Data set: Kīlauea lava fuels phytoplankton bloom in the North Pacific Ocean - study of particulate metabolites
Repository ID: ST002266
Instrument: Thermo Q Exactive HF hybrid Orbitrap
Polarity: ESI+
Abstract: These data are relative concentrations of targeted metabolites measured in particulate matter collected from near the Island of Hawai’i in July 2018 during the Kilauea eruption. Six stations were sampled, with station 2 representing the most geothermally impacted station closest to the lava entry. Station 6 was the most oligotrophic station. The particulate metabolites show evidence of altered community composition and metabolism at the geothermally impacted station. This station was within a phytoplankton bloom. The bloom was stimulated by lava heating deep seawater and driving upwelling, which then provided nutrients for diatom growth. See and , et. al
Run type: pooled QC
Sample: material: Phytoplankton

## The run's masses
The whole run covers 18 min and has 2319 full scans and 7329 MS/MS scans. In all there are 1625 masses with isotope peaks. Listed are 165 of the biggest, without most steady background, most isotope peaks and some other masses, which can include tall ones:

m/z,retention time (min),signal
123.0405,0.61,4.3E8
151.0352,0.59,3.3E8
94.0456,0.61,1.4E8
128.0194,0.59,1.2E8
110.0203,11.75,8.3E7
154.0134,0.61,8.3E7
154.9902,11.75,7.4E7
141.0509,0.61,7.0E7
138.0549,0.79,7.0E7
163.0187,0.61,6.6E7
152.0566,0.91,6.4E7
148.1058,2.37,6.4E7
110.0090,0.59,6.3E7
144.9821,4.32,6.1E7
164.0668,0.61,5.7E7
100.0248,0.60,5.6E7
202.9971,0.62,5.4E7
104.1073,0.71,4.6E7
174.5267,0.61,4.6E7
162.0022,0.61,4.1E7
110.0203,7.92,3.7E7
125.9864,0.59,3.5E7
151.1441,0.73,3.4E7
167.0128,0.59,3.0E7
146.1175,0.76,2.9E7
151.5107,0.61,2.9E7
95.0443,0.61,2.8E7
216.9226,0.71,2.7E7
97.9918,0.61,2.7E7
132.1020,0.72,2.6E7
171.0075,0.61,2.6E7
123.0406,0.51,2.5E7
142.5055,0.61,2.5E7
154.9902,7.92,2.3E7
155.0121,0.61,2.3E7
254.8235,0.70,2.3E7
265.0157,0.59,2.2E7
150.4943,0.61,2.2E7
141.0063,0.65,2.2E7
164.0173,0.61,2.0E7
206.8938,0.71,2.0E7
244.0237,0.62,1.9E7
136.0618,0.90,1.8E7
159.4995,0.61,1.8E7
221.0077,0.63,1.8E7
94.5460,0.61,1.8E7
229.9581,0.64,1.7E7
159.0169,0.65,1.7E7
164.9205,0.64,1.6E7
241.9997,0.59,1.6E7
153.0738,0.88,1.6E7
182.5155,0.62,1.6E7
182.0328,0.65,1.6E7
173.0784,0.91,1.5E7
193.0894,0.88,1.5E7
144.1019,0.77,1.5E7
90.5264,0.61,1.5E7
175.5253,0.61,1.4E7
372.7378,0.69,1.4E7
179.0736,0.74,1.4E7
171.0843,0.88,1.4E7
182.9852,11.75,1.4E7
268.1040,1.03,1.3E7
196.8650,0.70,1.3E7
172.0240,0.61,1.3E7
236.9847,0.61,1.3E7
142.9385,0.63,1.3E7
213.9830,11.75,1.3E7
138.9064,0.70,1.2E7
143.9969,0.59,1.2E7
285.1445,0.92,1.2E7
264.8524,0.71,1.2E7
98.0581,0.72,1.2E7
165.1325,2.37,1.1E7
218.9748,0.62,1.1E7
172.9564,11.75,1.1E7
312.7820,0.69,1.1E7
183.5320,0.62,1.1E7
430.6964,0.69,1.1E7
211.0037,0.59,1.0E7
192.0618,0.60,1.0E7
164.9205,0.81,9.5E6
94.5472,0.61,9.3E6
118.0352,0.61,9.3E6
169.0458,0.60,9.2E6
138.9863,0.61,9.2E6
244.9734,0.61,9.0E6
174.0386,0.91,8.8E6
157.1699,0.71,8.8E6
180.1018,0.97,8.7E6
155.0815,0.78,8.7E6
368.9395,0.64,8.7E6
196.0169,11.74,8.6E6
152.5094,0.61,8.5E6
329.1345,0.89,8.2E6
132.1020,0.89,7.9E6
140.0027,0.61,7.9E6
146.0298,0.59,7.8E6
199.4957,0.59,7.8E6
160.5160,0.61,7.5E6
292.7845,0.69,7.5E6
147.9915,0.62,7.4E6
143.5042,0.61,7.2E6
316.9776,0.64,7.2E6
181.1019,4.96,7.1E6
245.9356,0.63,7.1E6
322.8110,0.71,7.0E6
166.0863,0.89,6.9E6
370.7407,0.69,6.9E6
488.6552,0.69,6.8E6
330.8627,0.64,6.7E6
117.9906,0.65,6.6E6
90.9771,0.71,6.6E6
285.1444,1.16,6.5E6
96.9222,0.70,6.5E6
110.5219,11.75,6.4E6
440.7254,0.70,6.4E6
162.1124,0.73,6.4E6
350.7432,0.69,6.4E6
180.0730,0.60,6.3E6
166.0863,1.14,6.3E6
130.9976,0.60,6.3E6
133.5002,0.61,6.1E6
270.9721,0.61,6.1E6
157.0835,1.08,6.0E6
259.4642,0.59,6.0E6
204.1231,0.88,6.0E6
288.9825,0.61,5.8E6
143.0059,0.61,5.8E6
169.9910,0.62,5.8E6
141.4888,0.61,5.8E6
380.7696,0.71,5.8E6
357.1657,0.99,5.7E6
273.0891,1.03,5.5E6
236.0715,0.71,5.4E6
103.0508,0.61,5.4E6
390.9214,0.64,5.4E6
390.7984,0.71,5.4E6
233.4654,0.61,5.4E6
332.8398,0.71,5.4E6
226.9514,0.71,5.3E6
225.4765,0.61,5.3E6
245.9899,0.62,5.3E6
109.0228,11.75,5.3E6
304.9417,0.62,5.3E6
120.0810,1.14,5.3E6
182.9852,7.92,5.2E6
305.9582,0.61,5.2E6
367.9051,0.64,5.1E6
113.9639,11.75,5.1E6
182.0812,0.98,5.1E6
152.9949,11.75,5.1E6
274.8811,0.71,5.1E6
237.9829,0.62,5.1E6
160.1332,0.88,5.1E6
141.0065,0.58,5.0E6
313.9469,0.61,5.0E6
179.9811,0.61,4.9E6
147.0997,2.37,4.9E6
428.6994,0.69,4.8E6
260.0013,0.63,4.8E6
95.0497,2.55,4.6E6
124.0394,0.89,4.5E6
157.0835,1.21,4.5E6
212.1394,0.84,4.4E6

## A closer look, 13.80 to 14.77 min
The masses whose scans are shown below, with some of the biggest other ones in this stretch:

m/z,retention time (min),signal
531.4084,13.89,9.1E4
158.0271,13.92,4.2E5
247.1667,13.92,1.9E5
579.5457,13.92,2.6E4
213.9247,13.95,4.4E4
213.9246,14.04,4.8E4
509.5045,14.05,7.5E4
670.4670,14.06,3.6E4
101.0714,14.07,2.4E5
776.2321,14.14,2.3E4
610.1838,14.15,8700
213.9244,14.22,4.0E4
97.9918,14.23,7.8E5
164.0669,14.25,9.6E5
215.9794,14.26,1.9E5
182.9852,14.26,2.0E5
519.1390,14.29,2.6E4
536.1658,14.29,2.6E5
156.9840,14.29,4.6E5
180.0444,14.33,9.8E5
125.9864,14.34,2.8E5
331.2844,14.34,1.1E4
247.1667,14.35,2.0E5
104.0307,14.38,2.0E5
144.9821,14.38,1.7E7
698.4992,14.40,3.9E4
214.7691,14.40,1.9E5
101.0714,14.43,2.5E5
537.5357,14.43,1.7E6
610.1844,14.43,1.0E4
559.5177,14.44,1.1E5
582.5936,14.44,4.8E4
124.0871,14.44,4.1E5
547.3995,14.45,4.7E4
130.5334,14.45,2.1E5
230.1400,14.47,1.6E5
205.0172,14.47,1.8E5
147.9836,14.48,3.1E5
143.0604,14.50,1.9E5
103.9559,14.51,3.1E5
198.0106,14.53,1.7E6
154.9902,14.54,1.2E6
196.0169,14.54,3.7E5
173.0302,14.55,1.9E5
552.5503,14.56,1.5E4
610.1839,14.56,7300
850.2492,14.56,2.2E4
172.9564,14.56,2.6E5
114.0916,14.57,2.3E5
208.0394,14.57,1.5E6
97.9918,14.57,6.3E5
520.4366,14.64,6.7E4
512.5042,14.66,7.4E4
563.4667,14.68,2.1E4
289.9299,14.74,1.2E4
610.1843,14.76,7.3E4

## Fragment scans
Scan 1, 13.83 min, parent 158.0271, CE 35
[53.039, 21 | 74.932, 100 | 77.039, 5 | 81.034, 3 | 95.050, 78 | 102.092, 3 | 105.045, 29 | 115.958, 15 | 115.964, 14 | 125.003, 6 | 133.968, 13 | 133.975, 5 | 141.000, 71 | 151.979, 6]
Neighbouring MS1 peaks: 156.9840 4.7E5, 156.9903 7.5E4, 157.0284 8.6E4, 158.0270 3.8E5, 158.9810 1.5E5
Ion formula C6H8NO2S+; adduct and structure open.

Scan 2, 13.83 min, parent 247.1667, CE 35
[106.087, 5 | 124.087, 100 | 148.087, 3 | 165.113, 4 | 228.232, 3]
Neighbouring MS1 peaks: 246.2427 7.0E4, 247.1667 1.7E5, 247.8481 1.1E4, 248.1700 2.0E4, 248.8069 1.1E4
Ion formula C12H19N6+; adduct and structure open. Estimated probability 0.97.
Fragment ions:
m/z 165.113 C8H13N4+
m/z 124.087 C6H10N3+

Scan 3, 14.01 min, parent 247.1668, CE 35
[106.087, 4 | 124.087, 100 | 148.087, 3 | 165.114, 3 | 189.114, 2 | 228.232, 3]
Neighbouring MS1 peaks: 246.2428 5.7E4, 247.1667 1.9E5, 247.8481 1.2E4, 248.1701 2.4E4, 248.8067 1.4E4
Ion formula C12H19N6+; adduct and structure open. Estimated probability 0.97.
Fragment ions:
m/z 124.087 C6H10N3+

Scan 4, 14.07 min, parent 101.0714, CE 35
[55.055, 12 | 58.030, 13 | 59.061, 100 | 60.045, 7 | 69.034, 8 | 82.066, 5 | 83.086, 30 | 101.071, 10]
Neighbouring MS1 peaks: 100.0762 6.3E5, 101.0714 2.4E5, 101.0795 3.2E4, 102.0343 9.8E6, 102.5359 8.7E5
Likely formula C4H8N2O ([M+H]+, ion C4H9N2O+). Estimated probability 0.90.
Candidates for C4H8N2O [M+H]+, with the chance of each:
0.20 CC(=O)N(C)C=N (in silico)
0.80 something else
Fragment ions:
m/z 101.071 C4H9N2O+ (precursor)
m/z 60.045 C2H6NO+
m/z 59.061 C2H7N2+
m/z 58.030 C2H4NO+

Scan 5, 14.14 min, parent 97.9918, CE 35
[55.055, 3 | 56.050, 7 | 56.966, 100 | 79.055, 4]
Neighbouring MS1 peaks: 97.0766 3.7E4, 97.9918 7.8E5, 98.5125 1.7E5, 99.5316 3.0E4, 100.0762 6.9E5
Likely inorganic or metal-containing ion. A better scan would help confirm this. Estimated probability 0.78.

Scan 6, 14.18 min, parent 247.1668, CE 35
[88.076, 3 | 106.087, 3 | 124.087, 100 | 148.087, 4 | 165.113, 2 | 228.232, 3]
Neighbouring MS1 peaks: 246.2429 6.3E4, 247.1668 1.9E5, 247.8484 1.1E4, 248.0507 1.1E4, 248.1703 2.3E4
Ion formula C12H19N6+; adduct and structure open. Estimated probability 0.97.
Fragment ions:
m/z 148.087 C8H10N3+
m/z 124.087 C6H10N3+

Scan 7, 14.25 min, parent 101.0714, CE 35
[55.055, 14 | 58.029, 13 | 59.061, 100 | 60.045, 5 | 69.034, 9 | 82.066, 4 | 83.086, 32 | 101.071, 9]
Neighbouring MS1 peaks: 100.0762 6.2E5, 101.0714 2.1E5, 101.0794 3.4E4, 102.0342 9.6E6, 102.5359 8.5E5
Likely formula C4H8N2O ([M+H]+, ion C4H9N2O+). Estimated probability 0.90.
Candidates for C4H8N2O [M+H]+, with the chance of each:
0.20 CC(=O)N(C)C=N (in silico)
0.80 something else
Fragment ions:
m/z 101.071 C4H9N2O+ (precursor)
m/z 60.045 C2H6NO+
m/z 59.061 C2H7N2+
m/z 58.029 C2H4NO+

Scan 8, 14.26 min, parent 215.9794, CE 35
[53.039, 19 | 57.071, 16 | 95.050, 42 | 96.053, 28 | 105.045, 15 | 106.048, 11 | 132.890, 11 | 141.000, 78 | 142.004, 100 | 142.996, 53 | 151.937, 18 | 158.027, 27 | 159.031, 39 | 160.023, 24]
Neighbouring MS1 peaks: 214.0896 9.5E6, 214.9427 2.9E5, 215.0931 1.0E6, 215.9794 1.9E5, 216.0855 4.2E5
Formula: undetermined. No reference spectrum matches. The spectrum may be mixed.

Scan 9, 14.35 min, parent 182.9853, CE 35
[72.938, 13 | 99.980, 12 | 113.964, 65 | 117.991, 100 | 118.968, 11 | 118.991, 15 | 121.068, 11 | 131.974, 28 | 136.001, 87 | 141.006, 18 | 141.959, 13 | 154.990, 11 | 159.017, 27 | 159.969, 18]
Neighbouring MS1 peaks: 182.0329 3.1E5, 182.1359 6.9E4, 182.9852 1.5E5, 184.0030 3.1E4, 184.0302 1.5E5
Neutral losses: CO to 154.990. Formula: undetermined. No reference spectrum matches.

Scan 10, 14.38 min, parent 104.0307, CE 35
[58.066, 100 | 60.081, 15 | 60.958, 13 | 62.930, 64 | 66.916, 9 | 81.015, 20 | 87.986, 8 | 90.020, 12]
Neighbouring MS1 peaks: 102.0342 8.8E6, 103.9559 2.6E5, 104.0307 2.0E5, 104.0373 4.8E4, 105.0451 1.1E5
Formula: undetermined. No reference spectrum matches. The spectrum may be mixed.

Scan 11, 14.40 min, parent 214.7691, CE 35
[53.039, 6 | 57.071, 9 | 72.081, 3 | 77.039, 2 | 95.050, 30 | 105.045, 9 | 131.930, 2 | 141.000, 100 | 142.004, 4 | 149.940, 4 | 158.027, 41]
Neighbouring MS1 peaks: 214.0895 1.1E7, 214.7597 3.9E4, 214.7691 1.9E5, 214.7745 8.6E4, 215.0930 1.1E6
Formula: undetermined. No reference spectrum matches. The spectrum may be mixed.

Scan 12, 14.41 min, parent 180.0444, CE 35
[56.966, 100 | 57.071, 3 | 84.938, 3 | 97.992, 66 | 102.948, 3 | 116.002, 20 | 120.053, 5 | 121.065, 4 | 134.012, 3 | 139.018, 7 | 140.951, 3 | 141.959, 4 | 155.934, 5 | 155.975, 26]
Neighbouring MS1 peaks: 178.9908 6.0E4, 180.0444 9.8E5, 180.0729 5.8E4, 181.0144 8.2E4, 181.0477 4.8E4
Reads as calcium adduct ion (CaC6H10N3O+). A better scan would help confirm this. Estimated probability 0.88.

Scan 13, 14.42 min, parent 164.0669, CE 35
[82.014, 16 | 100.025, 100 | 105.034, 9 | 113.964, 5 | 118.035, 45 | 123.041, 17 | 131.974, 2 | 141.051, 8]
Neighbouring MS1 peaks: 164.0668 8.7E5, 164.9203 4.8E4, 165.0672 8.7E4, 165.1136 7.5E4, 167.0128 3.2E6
Reads as magnesium adduct ion (MgC6H10N3O+). Estimated probability 0.56.

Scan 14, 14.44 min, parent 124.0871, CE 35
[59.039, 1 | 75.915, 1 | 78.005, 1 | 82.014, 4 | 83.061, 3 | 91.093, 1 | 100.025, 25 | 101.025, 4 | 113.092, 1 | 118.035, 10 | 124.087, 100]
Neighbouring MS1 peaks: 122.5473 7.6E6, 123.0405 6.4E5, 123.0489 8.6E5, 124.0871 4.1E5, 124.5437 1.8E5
Ion formula C6H10N3+; adduct and structure open. The spectrum may be mixed.

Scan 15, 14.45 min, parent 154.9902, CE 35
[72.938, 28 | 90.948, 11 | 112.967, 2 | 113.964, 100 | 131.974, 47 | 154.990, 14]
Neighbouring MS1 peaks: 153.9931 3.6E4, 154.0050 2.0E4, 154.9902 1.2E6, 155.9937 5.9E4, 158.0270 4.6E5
Likely inorganic or metal-containing ion. Estimated probability 0.80.

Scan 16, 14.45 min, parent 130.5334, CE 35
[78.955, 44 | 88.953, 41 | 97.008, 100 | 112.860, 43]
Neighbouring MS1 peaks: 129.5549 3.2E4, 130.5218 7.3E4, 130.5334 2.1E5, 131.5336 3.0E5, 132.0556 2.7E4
Likely inorganic or metal-containing ion. Estimated probability 0.65.

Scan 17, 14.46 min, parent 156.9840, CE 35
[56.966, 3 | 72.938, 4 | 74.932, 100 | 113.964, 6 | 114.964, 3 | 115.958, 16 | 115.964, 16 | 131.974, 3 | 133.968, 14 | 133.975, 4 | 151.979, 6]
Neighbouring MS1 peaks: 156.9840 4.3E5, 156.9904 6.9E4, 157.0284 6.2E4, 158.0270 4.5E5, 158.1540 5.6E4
Likely inorganic or metal-containing ion. Estimated probability 0.80.

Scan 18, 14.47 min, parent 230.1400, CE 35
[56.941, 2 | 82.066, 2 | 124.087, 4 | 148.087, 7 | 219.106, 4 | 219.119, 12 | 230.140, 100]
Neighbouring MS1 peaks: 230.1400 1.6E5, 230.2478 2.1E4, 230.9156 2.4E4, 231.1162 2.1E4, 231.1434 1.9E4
Ion formula C12H16N5+; adduct and structure open. A better scan would help confirm this.

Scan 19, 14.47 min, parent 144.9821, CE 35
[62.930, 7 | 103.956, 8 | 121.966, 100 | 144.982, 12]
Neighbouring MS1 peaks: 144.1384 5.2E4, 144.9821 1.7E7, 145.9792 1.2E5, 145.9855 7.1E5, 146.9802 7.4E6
Likely inorganic or metal-containing ion. Estimated probability 0.80.

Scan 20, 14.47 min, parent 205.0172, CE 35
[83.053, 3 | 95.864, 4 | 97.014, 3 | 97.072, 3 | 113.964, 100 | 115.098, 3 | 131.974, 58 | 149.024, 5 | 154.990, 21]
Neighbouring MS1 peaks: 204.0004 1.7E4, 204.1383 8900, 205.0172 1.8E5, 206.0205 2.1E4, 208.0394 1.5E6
Likely inorganic or metal-containing ion. Estimated probability 0.80.

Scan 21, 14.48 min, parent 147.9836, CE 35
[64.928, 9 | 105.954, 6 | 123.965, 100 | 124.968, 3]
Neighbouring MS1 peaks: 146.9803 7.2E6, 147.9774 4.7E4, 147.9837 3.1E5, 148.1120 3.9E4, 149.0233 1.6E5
Likely inorganic or metal-containing ion. Estimated probability 0.80.

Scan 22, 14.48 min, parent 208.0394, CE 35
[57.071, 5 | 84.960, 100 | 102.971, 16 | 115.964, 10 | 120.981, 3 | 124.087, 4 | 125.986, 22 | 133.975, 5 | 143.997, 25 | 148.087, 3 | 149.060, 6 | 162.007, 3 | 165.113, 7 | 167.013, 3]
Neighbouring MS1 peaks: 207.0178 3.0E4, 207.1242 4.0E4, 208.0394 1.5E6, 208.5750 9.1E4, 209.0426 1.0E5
Reads as calcium adduct ion (CaC7H10N3O2+). Estimated probability 0.80.

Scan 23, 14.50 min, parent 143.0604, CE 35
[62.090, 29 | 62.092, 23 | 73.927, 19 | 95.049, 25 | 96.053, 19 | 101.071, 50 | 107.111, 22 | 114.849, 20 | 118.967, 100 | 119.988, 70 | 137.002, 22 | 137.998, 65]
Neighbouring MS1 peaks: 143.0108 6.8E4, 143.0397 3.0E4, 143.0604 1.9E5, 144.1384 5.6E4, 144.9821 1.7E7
Formula: undetermined. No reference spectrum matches. The spectrum may be mixed.

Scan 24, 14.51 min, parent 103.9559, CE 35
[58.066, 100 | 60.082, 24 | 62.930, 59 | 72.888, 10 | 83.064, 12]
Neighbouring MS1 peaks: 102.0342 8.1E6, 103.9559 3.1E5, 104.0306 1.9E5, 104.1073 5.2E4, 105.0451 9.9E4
Formula: undetermined. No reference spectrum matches. The spectrum may be mixed.

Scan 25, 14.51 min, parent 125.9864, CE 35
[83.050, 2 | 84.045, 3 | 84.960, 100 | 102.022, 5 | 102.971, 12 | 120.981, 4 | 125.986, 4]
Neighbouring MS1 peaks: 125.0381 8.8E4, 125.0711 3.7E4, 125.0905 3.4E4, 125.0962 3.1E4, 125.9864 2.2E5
Reads as calcium adduct ion (CaC3H4NO2+). Estimated probability 0.65.

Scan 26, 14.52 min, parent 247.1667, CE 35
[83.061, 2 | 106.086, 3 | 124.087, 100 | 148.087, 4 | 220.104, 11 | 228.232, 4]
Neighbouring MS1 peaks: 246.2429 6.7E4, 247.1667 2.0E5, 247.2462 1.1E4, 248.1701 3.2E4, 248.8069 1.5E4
Ion formula C12H19N6+; adduct and structure open. Estimated probability 0.97.
Fragment ions:
m/z 148.087 C8H10N3+
m/z 124.087 C6H10N3+

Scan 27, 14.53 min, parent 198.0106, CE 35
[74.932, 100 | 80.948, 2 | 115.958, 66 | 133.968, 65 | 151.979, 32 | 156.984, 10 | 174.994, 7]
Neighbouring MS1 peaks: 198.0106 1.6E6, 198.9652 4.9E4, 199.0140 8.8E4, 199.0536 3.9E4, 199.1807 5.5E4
Likely inorganic or metal-containing ion. Estimated probability 0.80.

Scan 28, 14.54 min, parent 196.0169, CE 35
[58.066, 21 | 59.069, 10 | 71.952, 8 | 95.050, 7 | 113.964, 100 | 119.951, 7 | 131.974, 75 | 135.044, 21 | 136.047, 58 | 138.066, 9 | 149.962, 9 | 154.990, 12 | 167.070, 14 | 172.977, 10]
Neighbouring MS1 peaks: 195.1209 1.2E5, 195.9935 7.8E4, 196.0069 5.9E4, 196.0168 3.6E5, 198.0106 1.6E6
Likely inorganic or metal-containing ion. Estimated probability 0.80.

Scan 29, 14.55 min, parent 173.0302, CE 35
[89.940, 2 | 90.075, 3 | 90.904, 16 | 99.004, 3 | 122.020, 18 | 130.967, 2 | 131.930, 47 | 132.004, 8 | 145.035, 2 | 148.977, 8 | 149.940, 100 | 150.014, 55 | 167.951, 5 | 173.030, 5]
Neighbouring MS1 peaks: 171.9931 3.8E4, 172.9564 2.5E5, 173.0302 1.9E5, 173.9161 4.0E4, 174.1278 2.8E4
Likely inorganic or metal-containing ion. A better scan would help confirm this. Estimated probability 0.78. The spectrum may be mixed.

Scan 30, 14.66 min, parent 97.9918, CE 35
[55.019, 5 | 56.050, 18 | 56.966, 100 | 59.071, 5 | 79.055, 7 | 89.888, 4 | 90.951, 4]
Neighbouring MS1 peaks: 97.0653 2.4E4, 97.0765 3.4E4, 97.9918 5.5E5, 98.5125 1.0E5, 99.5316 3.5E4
Formula: undetermined. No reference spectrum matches.

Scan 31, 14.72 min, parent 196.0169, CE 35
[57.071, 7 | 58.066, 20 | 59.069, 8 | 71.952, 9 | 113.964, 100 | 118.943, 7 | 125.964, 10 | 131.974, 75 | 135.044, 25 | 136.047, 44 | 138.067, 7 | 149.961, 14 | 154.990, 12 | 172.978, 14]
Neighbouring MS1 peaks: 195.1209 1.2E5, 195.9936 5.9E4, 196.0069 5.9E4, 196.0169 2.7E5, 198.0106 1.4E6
Likely inorganic or metal-containing ion. Estimated probability 0.80.

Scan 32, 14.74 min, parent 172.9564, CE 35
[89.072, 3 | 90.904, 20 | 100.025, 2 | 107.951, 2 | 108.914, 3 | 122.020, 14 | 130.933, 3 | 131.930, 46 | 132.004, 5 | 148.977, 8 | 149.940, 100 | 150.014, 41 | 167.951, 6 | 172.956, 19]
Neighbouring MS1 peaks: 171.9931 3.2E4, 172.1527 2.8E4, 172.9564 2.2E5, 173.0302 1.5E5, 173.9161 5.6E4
Likely inorganic or metal-containing ion. Estimated probability 0.80.

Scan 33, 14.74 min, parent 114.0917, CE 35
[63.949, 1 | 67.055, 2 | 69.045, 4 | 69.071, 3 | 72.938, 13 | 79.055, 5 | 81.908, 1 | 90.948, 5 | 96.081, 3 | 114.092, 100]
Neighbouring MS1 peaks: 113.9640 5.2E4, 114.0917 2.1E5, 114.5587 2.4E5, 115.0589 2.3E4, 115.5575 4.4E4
Ion formula C6H12NO+; adduct and structure open. The spectrum may be mixed.

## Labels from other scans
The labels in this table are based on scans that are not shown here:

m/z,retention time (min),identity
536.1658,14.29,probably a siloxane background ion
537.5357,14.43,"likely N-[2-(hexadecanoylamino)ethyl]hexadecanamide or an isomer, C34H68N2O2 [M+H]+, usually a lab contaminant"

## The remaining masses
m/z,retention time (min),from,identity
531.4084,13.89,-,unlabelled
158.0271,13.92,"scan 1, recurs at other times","probably C6H8NO2S+ (perhaps background, or a peak's tail)"
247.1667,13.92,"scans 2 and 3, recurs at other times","C12H19N6+ (perhaps background, or a peak's tail)"
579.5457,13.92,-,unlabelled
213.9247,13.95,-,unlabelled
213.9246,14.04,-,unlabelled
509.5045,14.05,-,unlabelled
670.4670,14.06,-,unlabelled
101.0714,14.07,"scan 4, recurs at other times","probably C4H8N2O [M+H]+ (perhaps background, or a peak's tail)"
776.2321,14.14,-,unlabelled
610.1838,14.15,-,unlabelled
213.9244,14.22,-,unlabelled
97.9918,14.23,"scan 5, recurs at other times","probably an inorganic or metal-containing ion (perhaps background, or a peak's tail)"
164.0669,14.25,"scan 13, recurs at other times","probably a magnesium adduct ion (perhaps background, or a peak's tail)"
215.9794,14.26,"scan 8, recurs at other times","unlabelled (perhaps background, or a peak's tail)"
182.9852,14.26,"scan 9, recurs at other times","unlabelled (perhaps background, or a peak's tail)"
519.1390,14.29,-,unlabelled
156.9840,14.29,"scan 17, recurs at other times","probably an inorganic or metal-containing ion (perhaps background, or a peak's tail)"
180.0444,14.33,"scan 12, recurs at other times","probably a calcium adduct ion (perhaps background, or a peak's tail)"
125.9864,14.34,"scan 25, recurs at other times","probably a calcium adduct ion (perhaps background, or a peak's tail)"
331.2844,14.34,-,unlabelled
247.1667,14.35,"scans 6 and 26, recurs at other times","C12H19N6+ (perhaps background, or a peak's tail)"
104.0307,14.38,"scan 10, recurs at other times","unlabelled (perhaps background, or a peak's tail)"
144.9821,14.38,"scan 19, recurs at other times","probably an inorganic or metal-containing ion (perhaps background, or a peak's tail)"
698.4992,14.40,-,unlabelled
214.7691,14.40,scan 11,unlabelled
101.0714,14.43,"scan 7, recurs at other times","probably C4H8N2O [M+H]+ (perhaps background, or a peak's tail)"
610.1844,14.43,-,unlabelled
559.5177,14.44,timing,"probably [M+Na]+ of the molecule that gives 537.5357 (likely N-[2-(hexadecanoylamino)ethyl]hexadecanamide or an isomer), usually a lab contaminant"
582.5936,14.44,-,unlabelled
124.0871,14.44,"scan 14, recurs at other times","probably C6H10N3+ (the spectrum may be mixed) (perhaps background, or a peak's tail)"
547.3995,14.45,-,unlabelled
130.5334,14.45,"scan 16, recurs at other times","probably an inorganic or metal-containing ion (perhaps background, or a peak's tail)"
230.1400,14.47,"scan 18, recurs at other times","probably C12H16N5+ (perhaps background, or a peak's tail)"
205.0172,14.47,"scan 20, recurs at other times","probably an inorganic or metal-containing ion (perhaps background, or a peak's tail)"
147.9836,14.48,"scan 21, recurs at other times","probably an inorganic or metal-containing ion (perhaps background, or a peak's tail)"
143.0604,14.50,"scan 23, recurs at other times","unlabelled (perhaps background, or a peak's tail)"
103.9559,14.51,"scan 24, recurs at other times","unlabelled (perhaps background, or a peak's tail)"
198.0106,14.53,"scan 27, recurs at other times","probably an inorganic or metal-containing ion (perhaps background, or a peak's tail)"
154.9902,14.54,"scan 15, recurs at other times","probably an inorganic or metal-containing ion (perhaps background, or a peak's tail)"
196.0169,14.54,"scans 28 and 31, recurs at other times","probably an inorganic or metal-containing ion (perhaps background, or a peak's tail)"
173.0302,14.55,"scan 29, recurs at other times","probably an inorganic or metal-containing ion (perhaps background, or a peak's tail)"
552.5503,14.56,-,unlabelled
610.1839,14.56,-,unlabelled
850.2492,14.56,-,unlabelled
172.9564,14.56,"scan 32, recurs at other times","probably an inorganic or metal-containing ion (perhaps background, or a peak's tail)"
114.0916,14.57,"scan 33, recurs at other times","probably C6H12NO+ (the spectrum may be mixed) (perhaps background, or a peak's tail)"
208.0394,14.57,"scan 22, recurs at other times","probably a calcium adduct ion (perhaps background, or a peak's tail)"
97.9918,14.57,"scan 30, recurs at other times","unlabelled (perhaps background, or a peak's tail)"
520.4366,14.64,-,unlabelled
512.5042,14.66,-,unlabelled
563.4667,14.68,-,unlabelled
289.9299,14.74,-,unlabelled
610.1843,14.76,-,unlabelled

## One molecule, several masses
- At 14.43 min, 2 masses probably come from one molecule, likely N-[2-(hexadecanoylamino)ethyl]hexadecanamide or an isomer (C34H68N2O2), usually a lab contaminant: 537.5357 [M+H]+ and 559.5177 [M+Na]+.